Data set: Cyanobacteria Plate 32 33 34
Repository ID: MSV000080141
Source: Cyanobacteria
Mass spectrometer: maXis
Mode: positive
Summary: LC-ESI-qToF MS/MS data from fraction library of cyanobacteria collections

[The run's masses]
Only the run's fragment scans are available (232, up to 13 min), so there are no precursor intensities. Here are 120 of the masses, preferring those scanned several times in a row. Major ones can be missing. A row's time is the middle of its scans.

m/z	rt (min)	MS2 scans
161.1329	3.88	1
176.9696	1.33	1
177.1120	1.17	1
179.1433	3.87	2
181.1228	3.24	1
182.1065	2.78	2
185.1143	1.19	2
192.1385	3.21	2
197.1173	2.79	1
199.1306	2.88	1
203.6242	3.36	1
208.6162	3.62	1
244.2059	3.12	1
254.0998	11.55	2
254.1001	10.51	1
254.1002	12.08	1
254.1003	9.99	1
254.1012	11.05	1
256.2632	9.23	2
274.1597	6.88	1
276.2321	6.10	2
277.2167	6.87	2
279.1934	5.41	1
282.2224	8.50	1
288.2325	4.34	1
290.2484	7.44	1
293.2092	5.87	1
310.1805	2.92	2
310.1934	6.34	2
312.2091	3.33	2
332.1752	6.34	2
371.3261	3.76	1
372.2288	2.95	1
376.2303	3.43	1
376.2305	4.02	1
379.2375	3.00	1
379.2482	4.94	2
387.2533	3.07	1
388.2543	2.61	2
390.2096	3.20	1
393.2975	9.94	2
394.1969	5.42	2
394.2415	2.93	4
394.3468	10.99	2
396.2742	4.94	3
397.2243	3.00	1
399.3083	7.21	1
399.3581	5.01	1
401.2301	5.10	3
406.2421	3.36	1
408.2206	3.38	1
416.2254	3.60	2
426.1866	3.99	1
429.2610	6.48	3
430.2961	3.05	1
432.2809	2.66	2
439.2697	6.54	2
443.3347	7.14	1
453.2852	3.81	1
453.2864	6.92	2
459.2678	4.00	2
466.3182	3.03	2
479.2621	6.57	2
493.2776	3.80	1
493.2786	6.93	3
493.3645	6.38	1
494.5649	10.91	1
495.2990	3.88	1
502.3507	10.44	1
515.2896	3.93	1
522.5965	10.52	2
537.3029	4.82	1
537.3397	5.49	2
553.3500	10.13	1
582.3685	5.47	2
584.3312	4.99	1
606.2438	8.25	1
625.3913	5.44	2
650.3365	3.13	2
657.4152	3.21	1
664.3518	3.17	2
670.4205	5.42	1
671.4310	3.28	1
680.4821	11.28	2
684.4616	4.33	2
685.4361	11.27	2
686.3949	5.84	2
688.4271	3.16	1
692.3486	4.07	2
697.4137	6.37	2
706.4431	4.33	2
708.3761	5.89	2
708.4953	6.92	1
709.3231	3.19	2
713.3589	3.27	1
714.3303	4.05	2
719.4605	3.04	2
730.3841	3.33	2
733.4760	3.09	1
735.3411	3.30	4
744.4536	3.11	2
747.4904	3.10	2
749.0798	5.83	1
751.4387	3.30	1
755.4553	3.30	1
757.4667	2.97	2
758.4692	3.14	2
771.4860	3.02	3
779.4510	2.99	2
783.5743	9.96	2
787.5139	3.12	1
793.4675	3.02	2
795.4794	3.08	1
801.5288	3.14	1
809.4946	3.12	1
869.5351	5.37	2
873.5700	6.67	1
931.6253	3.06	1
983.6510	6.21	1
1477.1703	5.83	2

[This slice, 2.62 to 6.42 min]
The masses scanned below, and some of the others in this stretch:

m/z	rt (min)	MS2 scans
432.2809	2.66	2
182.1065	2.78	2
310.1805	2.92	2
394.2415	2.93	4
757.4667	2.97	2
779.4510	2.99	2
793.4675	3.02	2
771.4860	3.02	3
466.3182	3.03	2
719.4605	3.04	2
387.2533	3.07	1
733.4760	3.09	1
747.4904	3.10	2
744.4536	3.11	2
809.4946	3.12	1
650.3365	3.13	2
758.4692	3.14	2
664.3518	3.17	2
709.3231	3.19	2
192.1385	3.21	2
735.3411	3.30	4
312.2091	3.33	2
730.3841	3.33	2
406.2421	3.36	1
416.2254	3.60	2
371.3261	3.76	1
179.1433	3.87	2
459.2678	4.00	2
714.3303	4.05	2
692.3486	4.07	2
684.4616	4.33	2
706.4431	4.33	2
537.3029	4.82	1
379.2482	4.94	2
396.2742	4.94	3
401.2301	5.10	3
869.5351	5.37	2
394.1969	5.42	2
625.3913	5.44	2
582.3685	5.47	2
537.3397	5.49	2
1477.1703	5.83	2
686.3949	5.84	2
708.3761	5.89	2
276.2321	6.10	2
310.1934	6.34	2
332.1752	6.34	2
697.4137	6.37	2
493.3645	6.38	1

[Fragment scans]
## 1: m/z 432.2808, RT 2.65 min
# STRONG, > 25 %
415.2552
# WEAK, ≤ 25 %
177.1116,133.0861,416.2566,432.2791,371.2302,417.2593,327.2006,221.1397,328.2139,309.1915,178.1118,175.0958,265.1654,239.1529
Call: Likely Nonaethylene glycol, OCCOCCOCCOCCOCCOCCOCCOCCOCCO (C18H38O10, [M+NH4]+).
Ranked candidates for C18H38O10 [M+NH4]+: Nonaethylene glycol, OCCOCCOCCOCCOCCOCCOCCOCCOCCO: 85%; not listed: 15%
Fragment ions: 133.0861 C6H13O3+; 177.1116 C8H17O4+; 221.1397 C10H21O5+; 327.2006 C14H31O8+; 328.2139 C17H30NO5+; 415.2552 C18H39O10+ (NH3 lost); 432.2791 C18H42NO10+ (precursor)

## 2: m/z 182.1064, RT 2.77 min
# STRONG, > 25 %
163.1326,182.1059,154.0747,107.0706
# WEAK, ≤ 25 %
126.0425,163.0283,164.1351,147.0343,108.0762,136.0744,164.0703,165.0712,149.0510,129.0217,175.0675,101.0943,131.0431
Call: Precursor loses C2H4 to 154.0747, C4H8 to 126.0425.

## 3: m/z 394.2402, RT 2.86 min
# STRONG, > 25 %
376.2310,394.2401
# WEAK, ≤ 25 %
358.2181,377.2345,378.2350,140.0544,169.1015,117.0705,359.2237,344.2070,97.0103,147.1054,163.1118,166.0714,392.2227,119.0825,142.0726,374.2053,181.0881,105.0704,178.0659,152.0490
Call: Precursor loses H2O to 376.2310, 2 H2O to 358.2181.

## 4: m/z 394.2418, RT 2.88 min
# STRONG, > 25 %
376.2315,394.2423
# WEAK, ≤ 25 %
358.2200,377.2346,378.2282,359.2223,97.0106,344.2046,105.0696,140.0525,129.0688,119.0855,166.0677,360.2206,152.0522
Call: Precursor loses H2O to 376.2315, 2 H2O to 358.2200. Formula candidates: C22H36NO3S+, score 0.67. If C22H36NO3S+: assigned ions: 376.2315 C22H34NO2S+, 358.2200 C22H32NOS+, 344.2046 C21H30NOS+, 97.0106 C5H5S+.

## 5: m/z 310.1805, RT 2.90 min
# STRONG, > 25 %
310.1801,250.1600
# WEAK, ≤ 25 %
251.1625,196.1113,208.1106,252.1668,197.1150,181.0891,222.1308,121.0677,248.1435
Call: Ion formula C20H24NO2+; adduct and structure open.
Fragment ions: 196.1113 C14H14N+; 250.1600 C18H20N+ (C2H4O2 lost); 310.1801 C20H24NO2+ (precursor)

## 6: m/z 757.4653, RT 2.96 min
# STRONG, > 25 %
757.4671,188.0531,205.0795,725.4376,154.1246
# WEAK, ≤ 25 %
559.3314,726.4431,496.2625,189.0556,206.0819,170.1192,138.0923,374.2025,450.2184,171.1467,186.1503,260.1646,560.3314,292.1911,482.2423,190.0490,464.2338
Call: Likely formula C40H64N6O6S ([M+H]+, ion C40H65N6O6S+).
Ranked candidates for C40H64N6O6S [M+H]+: CCC(C)C(C(CC(=O)N1CCCC1C(OC)C(C)C(=O)NC(Cc1ccccc1)c1nccs1)OC)N(C)C(=O)C(NC(=O)C(C)(C)NC)C(C)C: 18%; CCC(C)C(C(CC(=O)N1CCCC1C(OC)C(C)C(=O)NC(Cc1ccccc1)c1nccs1)OC)N(C)C(=O)C(NC(=O)C(C)(C)CN)C(C)C: 7%; CCC(C)C(C(CC(=O)N1CCCC1C(OC)C(C)C(=O)NC(Cc1ccccc1)c1nccs1)OC)N(C)C(=O)C(NC(=O)C(N)C(C)C)C(C)C: 4%; not listed: 71%
Fragment ions: 138.0923 C8H12NO+; 188.0531 C11H10NS+; 190.0490 C10H8NO3+; 205.0795 C11H13N2S+; 260.1646 C16H22NO2+; 292.1911 C17H26NO3+; 496.2625 C28H38N3O3S+; 559.3314 C30H47N4O4S+; 725.4376 C39H61N6O5S+ (CH4O lost); 757.4671 C40H65N6O6S+ (precursor)

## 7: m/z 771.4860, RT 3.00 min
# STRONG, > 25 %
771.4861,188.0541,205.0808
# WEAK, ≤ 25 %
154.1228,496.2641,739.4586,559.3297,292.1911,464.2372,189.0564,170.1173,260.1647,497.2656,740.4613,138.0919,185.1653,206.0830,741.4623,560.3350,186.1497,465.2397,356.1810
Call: Likely formula C41H66N6O6S ([M+H]+, ion C41H67N6O6S+).
Fragment ions: 138.0919 C8H12NO+; 154.1228 C9H16NO+; 170.1173 C9H16NO2+; 185.1653 C10H21N2O+; 186.1497 C10H20NO2+; 205.0808 C7H13N2O5+; 260.1647 C16H22NO2+; 292.1911 C17H26NO3+; 464.2372 C27H34N3O2S+; 496.2641 C28H38N3O3S+; 739.4586 C40H63N6O5S+ (CH4O lost); 771.4861 C41H67N6O6S+ (precursor)

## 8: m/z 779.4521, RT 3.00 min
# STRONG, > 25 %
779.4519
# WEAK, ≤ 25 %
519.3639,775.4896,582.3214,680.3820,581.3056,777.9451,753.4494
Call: Appears at about the same time as scan 6, and together they fit one molecule, C40H64N6O6S, as [M+H]+ there and [M+Na]+ here. So this ion is probably C40H64N6NaO6S+.
Fragment ions: 753.4494 C39H64N5NaO6S+•; 779.4519 C40H64N6NaO6S+ (precursor)

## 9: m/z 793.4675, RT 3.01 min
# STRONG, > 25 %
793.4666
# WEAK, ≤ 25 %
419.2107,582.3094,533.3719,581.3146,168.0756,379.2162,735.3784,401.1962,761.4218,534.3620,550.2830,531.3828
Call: Elutes with scan 7, and the two masses fit one molecule, C41H66N6O6S, as [M+H]+ there and [M+Na]+ here. Tentatively CCC(C)C(C(CC(=O)N1CCCC1C(OC)C(C)C(=O)NC(Cc1ccccc1)c1nccs1)OC)N(C)C(=O)C(NC(=O)CN(C)C(C)C)C(C)C or a related isomer (C41H66N6O6S, [M+Na]+). Another ion of the same compound would help confirm this.

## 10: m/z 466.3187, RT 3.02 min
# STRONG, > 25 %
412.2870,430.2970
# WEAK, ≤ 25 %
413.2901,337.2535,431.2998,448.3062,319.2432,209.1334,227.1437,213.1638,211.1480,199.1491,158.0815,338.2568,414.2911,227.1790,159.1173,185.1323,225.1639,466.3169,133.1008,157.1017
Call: [M+H]+ of glycocholic acid (C26H43NO6); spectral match. CC(CCC(=O)NCC(=O)O)C1CCC2C3C(O)CC4CC(O)CCC4(C)C3CC(O)C12C.
Fragment ions: 157.1017 C12H13+; 158.0815 C7H12NO3+; 159.1173 C12H15+; 185.1323 C14H17+; 199.1491 C15H19+; 209.1334 C16H17+; 211.1480 C16H19+; 213.1638 C16H21+; 225.1639 C17H21+; 227.1437 C16H19O+; 227.1790 C17H23+; 319.2432 C24H31+; 337.2535 C24H33O+; 412.2870 C26H38NO3+ (3 H2O lost); 430.2970 C26H40NO4+ (2 H2O lost); 448.3062 C26H42NO5+ (H2O lost); 466.3169 C26H44NO6+ (precursor)

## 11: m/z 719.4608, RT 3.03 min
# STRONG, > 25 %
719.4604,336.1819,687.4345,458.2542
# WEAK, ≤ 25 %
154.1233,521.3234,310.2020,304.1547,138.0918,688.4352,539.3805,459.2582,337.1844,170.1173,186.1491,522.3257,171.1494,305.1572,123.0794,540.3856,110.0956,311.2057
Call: Likely formula C38H62N4O9 ([M+H]+, ion C38H63N4O9+).
Fragment ions: 110.0956 C7H12N+; 123.0794 C8H11O+; 138.0918 C8H12NO+; 154.1233 C9H16NO+; 170.1173 C9H16NO2+; 171.1494 C9H19N2O+; 186.1491 C10H20NO2+; 304.1547 C17H22NO4+; 310.2020 C17H28NO4+; 336.1819 C18H26NO5+; 458.2542 C26H36NO6+; 521.3234 C28H45N2O7+; 687.4345 C37H59N4O8+ (CH4O lost); 719.4604 C38H63N4O9+ (precursor)

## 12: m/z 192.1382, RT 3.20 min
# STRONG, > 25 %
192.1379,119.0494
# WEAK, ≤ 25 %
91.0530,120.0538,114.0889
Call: Ion formula C12H18NO+; adduct and structure open.
Fragment ions: 119.0494 C8H7O+ (C4H11N lost); 192.1379 C12H18NO+ (precursor)

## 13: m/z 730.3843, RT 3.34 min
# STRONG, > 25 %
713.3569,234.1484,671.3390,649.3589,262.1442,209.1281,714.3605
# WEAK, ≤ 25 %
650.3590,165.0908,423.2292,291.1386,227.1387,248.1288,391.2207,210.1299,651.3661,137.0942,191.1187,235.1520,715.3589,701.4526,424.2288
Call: Likely formula C37H52N4O8S ([M+NH4]+, ion C37H56N5O8S+).
Fragment ions: 165.0908 C10H13O2+; 191.1187 C11H15N2O+; 209.1281 C11H17N2O2+; 227.1387 C11H19N2O3+; 234.1484 C14H20NO2+; 248.1288 C14H18NO3+; 262.1442 C15H20NO3+; 671.3390 C36H51N2O8S+ (CH5N3 lost); 713.3569 C37H53N4O8S+ (NH3 lost)

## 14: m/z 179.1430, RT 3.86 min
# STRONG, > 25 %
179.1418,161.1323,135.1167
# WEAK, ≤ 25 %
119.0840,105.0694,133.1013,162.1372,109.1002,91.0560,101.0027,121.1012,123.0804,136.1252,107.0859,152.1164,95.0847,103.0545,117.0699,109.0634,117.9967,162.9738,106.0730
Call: Ion formula C12H19O+; adduct and structure open.
Fragment ions: 95.0847 C7H11+ (C5H8O lost); 105.0694 C8H9+ (C4H10O lost); 107.0859 C8H11+ (C4H8O lost); 109.1002 C8H13+ (C4H6O lost); 117.0699 C9H9+; 121.1012 C9H13+ (C3H6O lost); 123.0804 C8H11O+ (C4H8 lost); 133.1013 C10H13+ (C2H6O lost); 135.1167 C10H15+ (C2H4O lost); 161.1323 C12H17+ (H2O lost); 179.1418 C12H19O+ (precursor)

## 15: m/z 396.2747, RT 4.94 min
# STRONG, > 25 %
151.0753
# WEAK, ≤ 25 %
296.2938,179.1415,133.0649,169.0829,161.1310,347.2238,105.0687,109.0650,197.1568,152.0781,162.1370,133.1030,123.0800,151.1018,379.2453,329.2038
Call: Ion formula C22H38NO5+; adduct and structure open.
Fragment ions: 105.0687 C8H9+; 109.0650 C7H9O+; 123.0800 C8H11O+; 133.0649 C9H9O+; 151.0753 C9H11O2+; 296.2938 C19H38NO+ (C3O4 lost); 347.2238 C21H31O4+; 379.2453 C22H35O5+ (NH3 lost)

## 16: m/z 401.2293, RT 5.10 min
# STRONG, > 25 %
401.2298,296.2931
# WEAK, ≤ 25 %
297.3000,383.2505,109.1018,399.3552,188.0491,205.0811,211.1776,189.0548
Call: Best ion formula, uncertain: C22H34NaO5+. A better scan would help confirm this. Some main peaks are unassigned, so the spectrum may be mixed.

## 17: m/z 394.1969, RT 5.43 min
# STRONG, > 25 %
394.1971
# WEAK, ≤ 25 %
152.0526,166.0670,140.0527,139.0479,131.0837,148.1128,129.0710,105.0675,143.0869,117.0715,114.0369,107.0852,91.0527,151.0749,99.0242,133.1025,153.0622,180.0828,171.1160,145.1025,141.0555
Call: Low-mass fragments fit 148.1128 C10H14N+, 107.0852 C8H11+.

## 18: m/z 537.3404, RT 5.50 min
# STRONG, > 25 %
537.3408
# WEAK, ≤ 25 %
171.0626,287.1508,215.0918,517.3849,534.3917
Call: Tentatively CC(C)(C)CC(C)(C)c1ccc(OCCOCCOCCOCCOCCOCCOCCO)cc1 (C28H50O8, [M+Na]+).

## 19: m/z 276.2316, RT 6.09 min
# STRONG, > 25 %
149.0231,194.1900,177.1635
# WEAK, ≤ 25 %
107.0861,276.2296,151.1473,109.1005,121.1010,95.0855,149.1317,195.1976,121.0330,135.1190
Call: Ion formula C18H30NO+; adduct and structure open.
Fragment ions: 95.0855 C7H11+; 107.0861 C8H11+; 109.1005 C8H13+; 121.1010 C9H13+; 149.1317 C11H17+; 151.1473 C11H19+; 177.1635 C13H21+ (C5H9NO lost); 194.1900 C13H24N+ (C5H6O lost); 276.2296 C18H30NO+ (precursor)

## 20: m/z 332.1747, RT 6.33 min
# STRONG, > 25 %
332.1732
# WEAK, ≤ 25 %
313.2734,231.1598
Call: Ion formula C18H28ClNNaO+; adduct and structure open. Another ion of the same compound would help confirm this.

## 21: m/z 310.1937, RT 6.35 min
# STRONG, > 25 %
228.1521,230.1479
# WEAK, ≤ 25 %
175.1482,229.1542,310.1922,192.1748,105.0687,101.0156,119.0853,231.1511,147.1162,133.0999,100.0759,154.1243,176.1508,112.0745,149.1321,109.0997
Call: [M+H]+ of C18H28ClNO; probably Janthielamide, CC(C)=CC(=O)NCCC(C)C=CCC(C)C=CC=CCl or a near isomer.
Fragment ions: 101.0156 C5H6Cl+; 175.1482 C13H19+; 192.1748 C13H22N+; 228.1521 C13H23ClN+ (C5H6O lost); 310.1922 C18H29ClNO+ (precursor)

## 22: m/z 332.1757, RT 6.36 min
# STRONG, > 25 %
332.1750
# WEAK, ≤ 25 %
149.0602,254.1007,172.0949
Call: Comes out with scan 21, and together they fit one molecule, C18H28ClNO, as [M+H]+ there and [M+Na]+ here. The ion is then C18H28ClNNaO+.

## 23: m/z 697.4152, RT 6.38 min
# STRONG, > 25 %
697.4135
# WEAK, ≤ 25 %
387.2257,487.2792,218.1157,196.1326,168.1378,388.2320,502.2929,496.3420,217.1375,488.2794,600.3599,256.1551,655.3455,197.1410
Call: Likely formula C36H58N4O8 ([M+Na]+, ion C36H58N4NaO8+). Likely class: Peptidomimetics.
Ranked candidates for C36H58N4O8 [M+Na]+: Veraguamide H, C#CCCCC1OC(=O)C(C(C)C)N(C)C(=O)C2CCCN2C(=O)C(C(C)C)OC(=O)C(C(C)C)N(C)C(=O)C(C(C)C)NC(=O)C1C: 43%; not listed: 57%
Fragment ions: 168.1378 C10H18NO+; 196.1326 C11H18NO2+; 218.1157 C11H17NNaO2+; 256.1551 C13H22NO4+; 488.2794 C29H39NNaO4+; 697.4135 C36H58N4NaO8+ (precursor)

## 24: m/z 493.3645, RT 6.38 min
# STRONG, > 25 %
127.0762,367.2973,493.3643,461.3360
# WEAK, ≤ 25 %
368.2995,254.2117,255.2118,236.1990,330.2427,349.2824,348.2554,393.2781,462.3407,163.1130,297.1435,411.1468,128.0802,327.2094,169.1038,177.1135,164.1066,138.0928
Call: Likely formula C28H48N2O5 ([M+H]+, ion C28H49N2O5+).
Fragment ions: 127.0762 C7H11O2+; 164.1066 C10H14NO+; 254.2117 C15H28NO2+; 255.2118 C19H27+; 297.1435 C14H21N2O5+; 330.2427 C21H32NO2+; 348.2554 C21H34NO3+; 393.2781 C27H37O2+; 461.3360 C27H45N2O4+ (CH4O lost); 493.3643 C28H49N2O5+ (precursor)

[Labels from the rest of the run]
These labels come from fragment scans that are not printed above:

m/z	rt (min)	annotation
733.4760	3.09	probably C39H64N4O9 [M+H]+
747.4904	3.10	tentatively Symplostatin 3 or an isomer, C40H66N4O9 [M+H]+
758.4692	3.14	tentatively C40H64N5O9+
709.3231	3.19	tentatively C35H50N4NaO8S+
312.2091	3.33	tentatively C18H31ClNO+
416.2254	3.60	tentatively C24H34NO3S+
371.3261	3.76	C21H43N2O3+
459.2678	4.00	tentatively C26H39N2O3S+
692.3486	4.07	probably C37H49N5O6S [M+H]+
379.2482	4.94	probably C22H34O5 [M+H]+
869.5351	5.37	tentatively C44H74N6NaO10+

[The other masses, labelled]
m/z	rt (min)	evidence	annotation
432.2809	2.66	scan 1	likely Nonaethylene glycol, C18H38O10 [M+NH4]+, usually a lab contaminant
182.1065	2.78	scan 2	not assigned
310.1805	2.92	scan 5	C20H24NO2+
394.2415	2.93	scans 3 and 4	not assigned
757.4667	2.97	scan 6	probably C40H64N6O6S [M+H]+
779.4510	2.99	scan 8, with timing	probably [M+Na]+ of the molecule that gives 757.4667 (C40H64N6O6S)
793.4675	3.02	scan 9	tentatively CCC(C)C(C(CC(=O)N1CCCC1C(OC)C(C)C(=O)NC(Cc1ccccc1)c1nccs1)OC)N(C)C(=O)C(NC(=O)CN(C)C(C)C)C(C)C or an isomer, C41H66N6O6S [M+Na]+
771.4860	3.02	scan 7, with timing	probably [M+H]+ of the molecule that gives 793.4675 (C41H66N6O6S)
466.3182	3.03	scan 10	putatively glycocholic acid, C26H43NO6 [M+H]+
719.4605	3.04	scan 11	probably C38H62N4O9 [M+H]+
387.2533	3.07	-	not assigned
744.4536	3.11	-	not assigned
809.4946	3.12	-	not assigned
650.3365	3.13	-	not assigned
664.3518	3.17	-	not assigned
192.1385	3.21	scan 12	C12H18NO+
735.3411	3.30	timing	probably [M+Na]+ of the molecule that gives 730.3841 (C37H52N4O8S)
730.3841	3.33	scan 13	probably C37H52N4O8S [M+NH4]+
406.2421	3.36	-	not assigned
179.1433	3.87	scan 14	C12H19O+
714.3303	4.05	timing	probably [M+Na]+ of the molecule that gives 692.3486 (C37H49N5O6S)
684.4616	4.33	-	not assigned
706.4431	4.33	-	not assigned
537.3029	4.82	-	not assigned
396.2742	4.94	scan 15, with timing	probably [M+NH4]+ of the molecule that gives 379.2482 (C22H34O5)
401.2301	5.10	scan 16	tentatively C22H34NaO5+ (the spectrum may be mixed)
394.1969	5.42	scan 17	not assigned
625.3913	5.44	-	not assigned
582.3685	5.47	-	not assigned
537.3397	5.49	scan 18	tentatively CC(C)(C)CC(C)(C)c1ccc(OCCOCCOCCOCCOCCOCCOCCO)cc1, C28H50O8 [M+Na]+, usually a lab contaminant
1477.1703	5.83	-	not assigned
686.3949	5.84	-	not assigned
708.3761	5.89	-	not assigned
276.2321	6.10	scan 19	C18H30NO+
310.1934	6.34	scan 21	likely Janthielamide or an isomer, C18H28ClNO [M+H]+
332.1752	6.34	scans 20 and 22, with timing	probably [M+Na]+ of the molecule that gives 310.1934 (likely Janthielamide or an isomer)
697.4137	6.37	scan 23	probably C36H58N4O8 [M+Na]+
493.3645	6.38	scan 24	probably C28H48N2O5 [M+H]+

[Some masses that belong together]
- At 2.97 min, 2 masses probably come from one molecule, C40H64N6O6S: 757.4667 [M+H]+ and 779.4510 [M+Na]+.
- At 3.02 min, 2 masses probably come from one molecule, tentatively CCC(C)C(C(CC(=O)N1CCCC1C(OC)C(C)C(=O)NC(Cc1ccccc1)c1nccs1)OC)N(C)C(=O)C(NC(=O)CN(C)C(C)C)C(C)C or an isomer (C41H66N6O6S): 793.4675 [M+Na]+ and 771.4860 [M+H]+.
- At 3.33 min, 2 masses probably come from one molecule, C37H52N4O8S: 730.3841 [M+NH4]+ and 735.3411 [M+Na]+.
- At 4.07 min, 2 masses probably come from one molecule, C37H49N5O6S: 692.3486 [M+H]+ and 714.3303 [M+Na]+.
- At 4.94 min, 2 masses probably come from one molecule, C22H34O5: 379.2482 [M+H]+ and 396.2742 [M+NH4]+.
- At 6.34 min, 2 masses probably come from one molecule, likely Janthielamide or an isomer (C18H28ClNO): 310.1934 [M+H]+ and 332.1752 [M+Na]+.